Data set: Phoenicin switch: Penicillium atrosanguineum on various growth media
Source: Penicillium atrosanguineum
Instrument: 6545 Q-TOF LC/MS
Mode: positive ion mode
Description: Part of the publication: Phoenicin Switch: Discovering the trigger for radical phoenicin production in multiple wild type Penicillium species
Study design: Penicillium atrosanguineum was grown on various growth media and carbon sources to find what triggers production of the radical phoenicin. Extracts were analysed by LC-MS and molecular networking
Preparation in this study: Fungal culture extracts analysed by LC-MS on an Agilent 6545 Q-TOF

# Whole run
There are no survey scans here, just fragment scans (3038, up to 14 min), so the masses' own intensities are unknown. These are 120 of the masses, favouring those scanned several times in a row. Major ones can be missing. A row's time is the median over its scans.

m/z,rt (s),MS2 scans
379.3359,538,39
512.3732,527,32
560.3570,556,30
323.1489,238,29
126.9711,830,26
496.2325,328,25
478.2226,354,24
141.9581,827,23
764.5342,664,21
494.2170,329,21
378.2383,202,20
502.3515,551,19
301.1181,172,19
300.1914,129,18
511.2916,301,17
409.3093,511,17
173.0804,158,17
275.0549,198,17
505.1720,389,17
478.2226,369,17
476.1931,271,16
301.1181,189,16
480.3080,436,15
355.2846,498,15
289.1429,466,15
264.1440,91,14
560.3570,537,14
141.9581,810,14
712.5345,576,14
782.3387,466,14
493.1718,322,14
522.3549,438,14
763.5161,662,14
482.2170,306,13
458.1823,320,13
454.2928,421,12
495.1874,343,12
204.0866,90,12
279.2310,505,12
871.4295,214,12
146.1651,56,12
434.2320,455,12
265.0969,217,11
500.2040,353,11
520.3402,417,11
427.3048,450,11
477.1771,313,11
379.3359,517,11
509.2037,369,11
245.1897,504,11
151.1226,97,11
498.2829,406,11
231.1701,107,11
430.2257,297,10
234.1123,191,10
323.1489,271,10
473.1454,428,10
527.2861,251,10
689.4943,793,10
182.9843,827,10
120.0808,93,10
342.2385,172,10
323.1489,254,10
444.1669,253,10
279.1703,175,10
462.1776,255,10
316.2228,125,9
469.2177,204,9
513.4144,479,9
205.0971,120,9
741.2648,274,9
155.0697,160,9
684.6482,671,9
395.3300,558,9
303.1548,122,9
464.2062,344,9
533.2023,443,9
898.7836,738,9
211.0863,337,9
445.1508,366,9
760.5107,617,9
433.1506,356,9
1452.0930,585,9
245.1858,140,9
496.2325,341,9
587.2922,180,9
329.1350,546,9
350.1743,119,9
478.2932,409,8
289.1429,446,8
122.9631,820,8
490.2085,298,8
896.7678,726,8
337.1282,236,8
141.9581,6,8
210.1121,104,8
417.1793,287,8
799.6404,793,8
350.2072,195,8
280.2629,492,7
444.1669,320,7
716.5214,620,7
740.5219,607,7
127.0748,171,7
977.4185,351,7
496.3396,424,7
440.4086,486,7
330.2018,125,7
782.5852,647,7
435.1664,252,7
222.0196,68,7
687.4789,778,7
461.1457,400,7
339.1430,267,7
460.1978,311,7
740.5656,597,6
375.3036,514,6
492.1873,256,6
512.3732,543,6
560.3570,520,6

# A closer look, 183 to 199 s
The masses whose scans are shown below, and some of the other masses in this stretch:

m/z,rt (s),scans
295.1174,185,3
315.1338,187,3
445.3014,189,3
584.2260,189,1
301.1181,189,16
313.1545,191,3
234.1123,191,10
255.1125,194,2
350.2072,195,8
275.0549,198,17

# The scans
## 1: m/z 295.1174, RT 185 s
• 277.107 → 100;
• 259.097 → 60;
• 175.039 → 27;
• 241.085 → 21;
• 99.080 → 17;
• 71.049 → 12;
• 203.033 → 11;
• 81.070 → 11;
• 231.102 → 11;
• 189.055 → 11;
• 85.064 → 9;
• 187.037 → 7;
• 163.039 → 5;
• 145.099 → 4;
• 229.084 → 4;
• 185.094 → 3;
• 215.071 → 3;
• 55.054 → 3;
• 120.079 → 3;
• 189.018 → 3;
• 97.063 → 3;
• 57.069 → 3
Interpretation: C15H19O6+; most likely C15H18O6 as [M+H]+. No structure assigned. (p = 0.98).
Annotated peaks:
- m/z 71.049 C4H7O+
- m/z 81.070 C6H9+
- m/z 85.064 C5H9O+
- m/z 99.080 C6H11O+
- m/z 163.039 C9H7O3+
- m/z 175.039 C10H7O3+
- m/z 189.055 C11H9O3+
- m/z 231.102 C14H15O3+ (CH2O2 + H2O lost)
- m/z 241.085 C15H13O3+ (3 H2O lost)
- m/z 259.097 C15H15O4+ (2 H2O lost)
- m/z 277.107 C15H17O5+ (H2O lost)

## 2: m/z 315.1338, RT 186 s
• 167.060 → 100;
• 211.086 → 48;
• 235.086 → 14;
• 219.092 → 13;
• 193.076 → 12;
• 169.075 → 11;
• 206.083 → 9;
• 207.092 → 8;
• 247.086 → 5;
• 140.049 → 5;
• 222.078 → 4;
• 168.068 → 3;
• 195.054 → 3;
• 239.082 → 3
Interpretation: C17H19N2O4+; most likely C17H18N2O4 as [M+H]+. No structure assigned. (p = 1.00). Likely class: Harmala alkaloids.
Annotated peaks:
- m/z 140.049 C10H6N+
- m/z 167.060 C11H7N2+
- m/z 169.075 C11H9N2+
- m/z 193.076 C13H9N2+
- m/z 207.092 C14H11N2+
- m/z 211.086 C13H11N2O+
- m/z 219.092 C15H11N2+
- m/z 235.086 C15H11N2O+
- m/z 247.086 C16H11N2O+
Chance of each structure for C17H18N2O4 [M+H]+:
- COC(CC(=O)c1nccc2c1[nH]c1ccccc12)C(O)CO (in silico) 12%
- COC(CO)C(O)CC(=O)c1nccc2c1[nH]c1ccccc12 (in silico) 4%
- not listed 84%

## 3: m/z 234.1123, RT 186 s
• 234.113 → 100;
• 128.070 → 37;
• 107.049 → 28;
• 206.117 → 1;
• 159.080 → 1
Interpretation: Ion formula C13H16NO3+; adduct and structure open. (p = 0.99).
Annotated peaks:
- m/z 107.049 C7H7O+
- m/z 128.070 C6H10NO2+
- m/z 234.113 precursor

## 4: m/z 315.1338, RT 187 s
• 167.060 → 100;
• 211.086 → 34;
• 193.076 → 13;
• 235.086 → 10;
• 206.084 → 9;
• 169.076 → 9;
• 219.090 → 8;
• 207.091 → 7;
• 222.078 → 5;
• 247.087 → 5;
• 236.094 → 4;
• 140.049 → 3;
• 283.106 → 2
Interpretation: C17H19N2O4+; most likely C17H18N2O4 as [M+H]+. No structure assigned. (p = 1.00). Likely class: Harmala alkaloids.
Annotated peaks:
- m/z 167.060 C11H7N2+
- m/z 169.076 C11H9N2+
- m/z 193.076 C13H9N2+
- m/z 207.091 C14H11N2+
- m/z 211.086 C13H11N2O+
- m/z 235.086 C15H11N2O+
- m/z 247.087 C16H11N2O+
Chance of each structure for C17H18N2O4 [M+H]+:
- COC(CC(=O)c1nccc2c1[nH]c1ccccc12)C(O)CO (in silico) 12%
- COC(CO)C(O)CC(=O)c1nccc2c1[nH]c1ccccc12 (in silico) 4%
- not listed 84%

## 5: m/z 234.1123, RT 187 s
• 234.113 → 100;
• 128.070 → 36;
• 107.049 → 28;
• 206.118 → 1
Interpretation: Ion formula C13H16NO3+; adduct and structure open. (p = 0.99).
Annotated peaks:
- m/z 107.049 C7H7O+
- m/z 128.070 C6H10NO2+
- m/z 234.113 precursor

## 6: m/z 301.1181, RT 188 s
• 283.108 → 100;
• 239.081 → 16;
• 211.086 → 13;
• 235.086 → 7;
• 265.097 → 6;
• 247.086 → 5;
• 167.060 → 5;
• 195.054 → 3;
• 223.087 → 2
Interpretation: Tentatively 3,4,5-trihydroxy-1-(9H-pyrido[3,4-b]indol-1-yl)pentan-1-one, O=C(CC(O)C(O)CO)c1nccc2c1[nH]c1ccccc12 (C16H16N2O4, [M+H]+). (p = 0.63). Likely class: Harmala alkaloids.
Annotated peaks:
- m/z 167.060 C11H7N2+
- m/z 211.086 C13H11N2O+ (C3H6O3 lost)
- m/z 235.086 C15H11N2O+
- m/z 239.081 C14H11N2O2+ (C2H6O2 lost)
- m/z 247.086 C16H11N2O+ (3 H2O lost)
- m/z 265.097 C16H13N2O2+ (2 H2O lost)
- m/z 283.108 C16H15N2O3+ (H2O lost)
Chance of each structure for C16H16N2O4 [M+H]+:
- 3,4,5-trihydroxy-1-(9H-pyrido[3,4-b]indol-1-yl)pentan-1-one, O=C(CC(O)C(O)CO)c1nccc2c1[nH]c1ccccc12 63%
- 3,4,5-trihydroxy-2-(9H-pyrido[3,4-b]indol-1-yl)pentanal, O=CC(c1nccc2c1[nH]c1ccccc12)C(O)C(O)CO 3%
- not listed 34%

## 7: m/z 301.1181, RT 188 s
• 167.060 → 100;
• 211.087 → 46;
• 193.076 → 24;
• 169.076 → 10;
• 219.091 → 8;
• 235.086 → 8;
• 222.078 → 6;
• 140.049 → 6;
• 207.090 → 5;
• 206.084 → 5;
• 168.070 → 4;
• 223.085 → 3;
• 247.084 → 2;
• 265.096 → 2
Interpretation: Tentatively 3,4,5-trihydroxy-1-(9H-pyrido[3,4-b]indol-1-yl)pentan-1-one, O=C(CC(O)C(O)CO)c1nccc2c1[nH]c1ccccc12 (C16H16N2O4, [M+H]+). (p = 0.52). Likely class: Harmala alkaloids.
Annotated peaks:
- m/z 140.049 C10H6N+
- m/z 167.060 C11H7N2+
- m/z 169.076 C11H9N2+
- m/z 193.076 C13H9N2+
- m/z 211.087 C13H11N2O+ (C3H6O3 lost)
- m/z 219.091 C15H11N2+
- m/z 235.086 C15H11N2O+
Chance of each structure for C16H16N2O4 [M+H]+:
- 3,4,5-trihydroxy-1-(9H-pyrido[3,4-b]indol-1-yl)pentan-1-one, O=C(CC(O)C(O)CO)c1nccc2c1[nH]c1ccccc12 52%
- not listed 48%

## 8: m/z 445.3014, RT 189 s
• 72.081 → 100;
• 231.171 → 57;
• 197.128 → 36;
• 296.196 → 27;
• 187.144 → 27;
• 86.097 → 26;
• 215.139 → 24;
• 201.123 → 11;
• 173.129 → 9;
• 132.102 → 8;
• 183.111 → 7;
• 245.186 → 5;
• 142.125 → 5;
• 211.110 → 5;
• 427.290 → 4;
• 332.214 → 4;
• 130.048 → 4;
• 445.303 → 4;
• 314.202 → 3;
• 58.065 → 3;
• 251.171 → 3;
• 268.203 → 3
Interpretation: C21H41N4O6+; most likely C21H40N4O6 as [M+H]+. No structure assigned. (p = 0.98).
Annotated peaks:
- m/z 72.081 C4H10N+
- m/z 86.097 C5H12N+
- m/z 132.102 C6H14NO2+
- m/z 173.129 C8H17N2O2+
- m/z 187.144 C9H19N2O2+
- m/z 197.128 C10H17N2O2+
- m/z 201.123 C9H17N2O3+
- m/z 215.139 C10H19N2O3+
- m/z 231.171 C11H23N2O3+
- m/z 245.186 C12H25N2O3+
- m/z 296.196 C15H26N3O3+
- m/z 445.303 precursor
Chance of each structure for C21H40N4O6 [M+H]+:
- CC(C)CC(N)C(=O)NC(C(=O)NC(C(=O)NC(CC(C)C)C(=O)O)C(C)C)C(C)O (in silico) 4%
- CCC(C)C(N)C(=O)NC(C(=O)NC(C(=O)NC(CC(C)C)C(=O)O)C(C)C)C(C)O (in silico) 3%
- CCC(C)C(NC(=O)C(NC(=O)C(NC(=O)C(N)CC(C)C)C(C)O)C(C)C)C(=O)O (in silico) 3%
- not listed 90%

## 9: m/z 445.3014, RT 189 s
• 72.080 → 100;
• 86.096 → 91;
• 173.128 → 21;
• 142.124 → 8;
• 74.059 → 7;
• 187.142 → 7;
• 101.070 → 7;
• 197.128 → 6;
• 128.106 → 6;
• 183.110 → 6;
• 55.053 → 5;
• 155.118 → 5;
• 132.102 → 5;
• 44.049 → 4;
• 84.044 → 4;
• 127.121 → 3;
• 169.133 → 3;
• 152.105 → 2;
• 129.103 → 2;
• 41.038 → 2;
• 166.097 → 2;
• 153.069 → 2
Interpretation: C21H41N4O6+; most likely C21H40N4O6 as [M+H]+. No structure assigned. (p = 0.99).
Annotated peaks:
- m/z 55.053 C4H7+
- m/z 72.080 C4H10N+
- m/z 86.096 C5H12N+
- m/z 101.070 C4H9N2O+
- m/z 132.102 C6H14NO2+
- m/z 155.118 C8H15N2O+
- m/z 173.128 C8H17N2O2+
- m/z 197.128 C10H17N2O2+

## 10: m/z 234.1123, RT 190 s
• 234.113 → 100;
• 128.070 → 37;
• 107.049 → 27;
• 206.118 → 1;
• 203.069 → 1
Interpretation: Ion formula C13H16NO3+; adduct and structure open. (p = 0.99).
Annotated peaks:
- m/z 107.049 C7H7O+
- m/z 128.070 C6H10NO2+
- m/z 206.118 C12H16NO2+ (CO lost)
- m/z 234.113 precursor

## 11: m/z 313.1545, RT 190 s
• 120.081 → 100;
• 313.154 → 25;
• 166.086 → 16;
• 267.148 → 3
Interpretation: [M+H]+ of C18H20N2O3; probably Phe-Phe, NC(Cc1ccccc1)C(=O)NC(Cc1ccccc1)C(=O)O or a near isomer. (p = 0.87). Likely class: Carboxylic acids and derivatives.
Annotated peaks:
- m/z 120.081 C8H10N+
- m/z 166.086 C9H12NO2+
- m/z 313.154 precursor

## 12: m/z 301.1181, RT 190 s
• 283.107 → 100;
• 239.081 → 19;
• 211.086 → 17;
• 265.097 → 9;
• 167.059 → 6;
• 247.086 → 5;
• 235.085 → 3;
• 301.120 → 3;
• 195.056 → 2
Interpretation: Tentatively 3,4,5-trihydroxy-1-(9H-pyrido[3,4-b]indol-1-yl)pentan-1-one, O=C(CC(O)C(O)CO)c1nccc2c1[nH]c1ccccc12 (C16H16N2O4, [M+H]+). (p = 0.63). Likely class: Harmala alkaloids.
Annotated peaks:
- m/z 211.086 C13H11N2O+ (C3H6O3 lost)
- m/z 239.081 C14H11N2O2+ (C2H6O2 lost)
- m/z 247.086 C16H11N2O+ (3 H2O lost)
- m/z 265.097 C16H13N2O2+ (2 H2O lost)
- m/z 283.107 C16H15N2O3+ (H2O lost)
- m/z 301.120 precursor
Chance of each structure for C16H16N2O4 [M+H]+:
- 3,4,5-trihydroxy-1-(9H-pyrido[3,4-b]indol-1-yl)pentan-1-one, O=C(CC(O)C(O)CO)c1nccc2c1[nH]c1ccccc12 63%
- 3,4,5-trihydroxy-2-(9H-pyrido[3,4-b]indol-1-yl)pentanal, O=CC(c1nccc2c1[nH]c1ccccc12)C(O)C(O)CO 3%
- not listed 34%

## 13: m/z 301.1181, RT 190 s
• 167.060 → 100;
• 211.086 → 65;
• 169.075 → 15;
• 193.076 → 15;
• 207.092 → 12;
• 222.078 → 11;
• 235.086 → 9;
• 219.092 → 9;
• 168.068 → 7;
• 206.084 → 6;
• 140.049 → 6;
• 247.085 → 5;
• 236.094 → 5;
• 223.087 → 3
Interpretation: Tentatively 3,4,5-trihydroxy-1-(9H-pyrido[3,4-b]indol-1-yl)pentan-1-one, O=C(CC(O)C(O)CO)c1nccc2c1[nH]c1ccccc12 (C16H16N2O4, [M+H]+). (p = 0.52). Likely class: Harmala alkaloids.
Annotated peaks:
- m/z 140.049 C10H6N+
- m/z 167.060 C11H7N2+
- m/z 169.075 C11H9N2+
- m/z 193.076 C13H9N2+
- m/z 207.092 C14H11N2+ (C2H6O4 lost)
- m/z 211.086 C13H11N2O+ (C3H6O3 lost)
- m/z 219.092 C15H11N2+
- m/z 235.086 C15H11N2O+
Chance of each structure for C16H16N2O4 [M+H]+:
- 3,4,5-trihydroxy-1-(9H-pyrido[3,4-b]indol-1-yl)pentan-1-one, O=C(CC(O)C(O)CO)c1nccc2c1[nH]c1ccccc12 52%
- not listed 48%

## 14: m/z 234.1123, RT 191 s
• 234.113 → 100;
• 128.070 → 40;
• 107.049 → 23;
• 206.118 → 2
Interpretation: Ion formula C13H16NO3+; adduct and structure open. (p = 0.99).
Annotated peaks:
- m/z 107.049 C7H7O+
- m/z 128.070 C6H10NO2+
- m/z 206.118 C12H16NO2+ (CO lost)
- m/z 234.113 precursor

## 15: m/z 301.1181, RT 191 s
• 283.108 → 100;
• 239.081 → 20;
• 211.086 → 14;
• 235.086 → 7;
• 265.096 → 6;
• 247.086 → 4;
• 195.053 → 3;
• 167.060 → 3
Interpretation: Tentatively 3,4,5-trihydroxy-1-(9H-pyrido[3,4-b]indol-1-yl)pentan-1-one, O=C(CC(O)C(O)CO)c1nccc2c1[nH]c1ccccc12 (C16H16N2O4, [M+H]+). (p = 0.64). Likely class: Harmala alkaloids.
Annotated peaks:
- m/z 211.086 C13H11N2O+ (C3H6O3 lost)
- m/z 235.086 C15H11N2O+
- m/z 239.081 C14H11N2O2+ (C2H6O2 lost)
- m/z 247.086 C16H11N2O+ (3 H2O lost)
- m/z 265.096 C16H13N2O2+ (2 H2O lost)
- m/z 283.108 C16H15N2O3+ (H2O lost)
Chance of each structure for C16H16N2O4 [M+H]+:
- 3,4,5-trihydroxy-1-(9H-pyrido[3,4-b]indol-1-yl)pentan-1-one, O=C(CC(O)C(O)CO)c1nccc2c1[nH]c1ccccc12 64%
- 3,4,5-trihydroxy-2-(9H-pyrido[3,4-b]indol-1-yl)pentanal, O=CC(c1nccc2c1[nH]c1ccccc12)C(O)C(O)CO 3%
- not listed 33%

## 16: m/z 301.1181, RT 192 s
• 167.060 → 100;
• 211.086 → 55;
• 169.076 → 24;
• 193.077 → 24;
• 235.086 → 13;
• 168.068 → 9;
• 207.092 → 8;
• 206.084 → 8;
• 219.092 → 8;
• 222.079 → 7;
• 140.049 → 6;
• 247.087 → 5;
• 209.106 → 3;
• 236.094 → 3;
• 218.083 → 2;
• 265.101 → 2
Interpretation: Tentatively 3,4,5-trihydroxy-1-(9H-pyrido[3,4-b]indol-1-yl)pentan-1-one, O=C(CC(O)C(O)CO)c1nccc2c1[nH]c1ccccc12 (C16H16N2O4, [M+H]+). (p = 0.52). Likely class: Harmala alkaloids.
Annotated peaks:
- m/z 140.049 C10H6N+
- m/z 167.060 C11H7N2+
- m/z 169.076 C11H9N2+
- m/z 193.077 C13H9N2+
- m/z 207.092 C14H11N2+ (C2H6O4 lost)
- m/z 211.086 C13H11N2O+ (C3H6O3 lost)
- m/z 219.092 C15H11N2+
- m/z 235.086 C15H11N2O+
- m/z 247.087 C16H11N2O+ (3 H2O lost)
Chance of each structure for C16H16N2O4 [M+H]+:
- 3,4,5-trihydroxy-1-(9H-pyrido[3,4-b]indol-1-yl)pentan-1-one, O=C(CC(O)C(O)CO)c1nccc2c1[nH]c1ccccc12 52%
- not listed 48%

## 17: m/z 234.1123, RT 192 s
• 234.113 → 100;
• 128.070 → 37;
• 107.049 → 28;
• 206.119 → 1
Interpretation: Best ion formula, uncertain: C13H16NO3+. (p = 0.64).
Annotated peaks:
- m/z 107.049 C7H7O+
- m/z 128.070 C6H10NO2+
- m/z 234.113 precursor

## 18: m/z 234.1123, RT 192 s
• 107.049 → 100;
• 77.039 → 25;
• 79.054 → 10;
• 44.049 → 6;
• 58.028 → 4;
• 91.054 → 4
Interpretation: Ion formula C13H16NO3+; adduct and structure open. (p = 1.00).
Annotated peaks:
- m/z 44.049 C2H6N+
- m/z 58.028 C2H4NO+
- m/z 77.039 C6H5+
- m/z 79.054 C6H7+
- m/z 91.054 C7H7+
- m/z 107.049 C7H7O+

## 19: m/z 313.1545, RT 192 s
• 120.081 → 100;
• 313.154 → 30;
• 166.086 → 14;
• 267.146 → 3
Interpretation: [M+H]+ of C18H20N2O3; probably Phe-Phe, NC(Cc1ccccc1)C(=O)NC(Cc1ccccc1)C(=O)O or a near isomer. (p = 0.87).
Annotated peaks:
- m/z 120.081 C8H10N+
- m/z 166.086 C9H12NO2+
- m/z 313.154 precursor

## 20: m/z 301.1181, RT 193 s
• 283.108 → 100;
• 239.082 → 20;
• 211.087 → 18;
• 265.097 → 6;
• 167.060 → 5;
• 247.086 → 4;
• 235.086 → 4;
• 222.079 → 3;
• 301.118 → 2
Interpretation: Tentatively 3,4,5-trihydroxy-1-(9H-pyrido[3,4-b]indol-1-yl)pentan-1-one, O=C(CC(O)C(O)CO)c1nccc2c1[nH]c1ccccc12 (C16H16N2O4, [M+H]+). (p = 0.63). Likely class: Harmala alkaloids.
Annotated peaks:
- m/z 167.060 C11H7N2+
- m/z 211.087 C13H11N2O+ (C3H6O3 lost)
- m/z 235.086 C15H11N2O+
- m/z 239.082 C14H11N2O2+ (C2H6O2 lost)
- m/z 247.086 C16H11N2O+ (3 H2O lost)
- m/z 265.097 C16H13N2O2+ (2 H2O lost)
- m/z 283.108 C16H15N2O3+ (H2O lost)
- m/z 301.118 precursor
Chance of each structure for C16H16N2O4 [M+H]+:
- 3,4,5-trihydroxy-1-(9H-pyrido[3,4-b]indol-1-yl)pentan-1-one, O=C(CC(O)C(O)CO)c1nccc2c1[nH]c1ccccc12 63%
- 3,4,5-trihydroxy-2-(9H-pyrido[3,4-b]indol-1-yl)pentanal, O=CC(c1nccc2c1[nH]c1ccccc12)C(O)C(O)CO 3%
- not listed 34%

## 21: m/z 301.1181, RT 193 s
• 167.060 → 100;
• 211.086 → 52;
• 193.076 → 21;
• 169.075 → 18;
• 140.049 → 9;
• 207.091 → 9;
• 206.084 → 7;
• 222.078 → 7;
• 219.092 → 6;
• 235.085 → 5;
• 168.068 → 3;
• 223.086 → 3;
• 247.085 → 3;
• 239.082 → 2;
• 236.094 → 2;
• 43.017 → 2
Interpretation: Tentatively 3,4,5-trihydroxy-1-(9H-pyrido[3,4-b]indol-1-yl)pentan-1-one, O=C(CC(O)C(O)CO)c1nccc2c1[nH]c1ccccc12 (C16H16N2O4, [M+H]+). (p = 0.52). Likely class: Harmala alkaloids.
Annotated peaks:
- m/z 140.049 C10H6N+
- m/z 167.060 C11H7N2+
- m/z 169.075 C11H9N2+
- m/z 193.076 C13H9N2+
- m/z 207.091 C14H11N2+ (C2H6O4 lost)
- m/z 211.086 C13H11N2O+ (C3H6O3 lost)
- m/z 219.092 C15H11N2+
Chance of each structure for C16H16N2O4 [M+H]+:
- 3,4,5-trihydroxy-1-(9H-pyrido[3,4-b]indol-1-yl)pentan-1-one, O=C(CC(O)C(O)CO)c1nccc2c1[nH]c1ccccc12 52%
- not listed 48%

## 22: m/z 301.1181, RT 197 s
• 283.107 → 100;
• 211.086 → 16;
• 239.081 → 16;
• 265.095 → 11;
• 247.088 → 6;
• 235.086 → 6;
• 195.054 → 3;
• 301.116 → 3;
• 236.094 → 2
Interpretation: Tentatively 3,4,5-trihydroxy-1-(9H-pyrido[3,4-b]indol-1-yl)pentan-1-one, O=C(CC(O)C(O)CO)c1nccc2c1[nH]c1ccccc12 (C16H16N2O4, [M+H]+). (p = 0.63). Likely class: Harmala alkaloids.
Annotated peaks:
- m/z 211.086 C13H11N2O+ (C3H6O3 lost)
- m/z 235.086 C15H11N2O+
- m/z 239.081 C14H11N2O2+ (C2H6O2 lost)
- m/z 283.107 C16H15N2O3+ (H2O lost)
- m/z 301.116 precursor
Chance of each structure for C16H16N2O4 [M+H]+:
- 3,4,5-trihydroxy-1-(9H-pyrido[3,4-b]indol-1-yl)pentan-1-one, O=C(CC(O)C(O)CO)c1nccc2c1[nH]c1ccccc12 63%
- 3,4,5-trihydroxy-2-(9H-pyrido[3,4-b]indol-1-yl)pentanal, O=CC(c1nccc2c1[nH]c1ccccc12)C(O)C(O)CO 3%
- not listed 34%

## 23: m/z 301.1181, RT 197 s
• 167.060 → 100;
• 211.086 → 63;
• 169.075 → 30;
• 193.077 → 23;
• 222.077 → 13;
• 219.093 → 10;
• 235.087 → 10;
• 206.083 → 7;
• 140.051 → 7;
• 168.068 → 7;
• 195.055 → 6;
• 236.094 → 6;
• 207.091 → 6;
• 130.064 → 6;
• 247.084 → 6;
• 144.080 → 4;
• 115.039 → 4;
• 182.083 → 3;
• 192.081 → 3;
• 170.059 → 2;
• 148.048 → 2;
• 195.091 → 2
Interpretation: Tentatively 3,4,5-trihydroxy-1-(9H-pyrido[3,4-b]indol-1-yl)pentan-1-one, O=C(CC(O)C(O)CO)c1nccc2c1[nH]c1ccccc12 (C16H16N2O4, [M+H]+). (p = 0.51). Likely class: Harmala alkaloids.
Annotated peaks:
- m/z 115.039 C5H7O3+
- m/z 130.064 C9H8N+
- m/z 144.080 C10H10N+
- m/z 167.060 C11H7N2+
- m/z 169.075 C11H9N2+
- m/z 193.077 C13H9N2+
- m/z 195.055 C12H7N2O+
- m/z 207.091 C14H11N2+ (C2H6O4 lost)
- m/z 211.086 C13H11N2O+ (C3H6O3 lost)
- m/z 235.087 C15H11N2O+
Chance of each structure for C16H16N2O4 [M+H]+:
- 3,4,5-trihydroxy-1-(9H-pyrido[3,4-b]indol-1-yl)pentan-1-one, O=C(CC(O)C(O)CO)c1nccc2c1[nH]c1ccccc12 51%
- not listed 49%

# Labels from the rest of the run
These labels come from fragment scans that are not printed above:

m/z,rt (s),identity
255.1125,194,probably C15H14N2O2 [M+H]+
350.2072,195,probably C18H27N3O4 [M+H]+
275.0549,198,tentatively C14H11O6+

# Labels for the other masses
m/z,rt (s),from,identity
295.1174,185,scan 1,probably C15H18O6 [M+H]+
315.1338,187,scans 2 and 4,probably C17H18N2O4 [M+H]+
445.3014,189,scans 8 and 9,probably C21H40N4O6 [M+H]+
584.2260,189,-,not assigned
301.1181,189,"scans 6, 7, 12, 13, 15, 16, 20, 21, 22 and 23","tentatively 3,4,5-trihydroxy-1-(9H-pyrido[3,4-b]indol-1-yl)pentan-1-one, C16H16N2O4 [M+H]+"
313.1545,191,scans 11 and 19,"likely Phe-Phe or an isomer, C18H20N2O3 [M+H]+"
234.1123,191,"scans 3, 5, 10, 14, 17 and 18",C13H16NO3+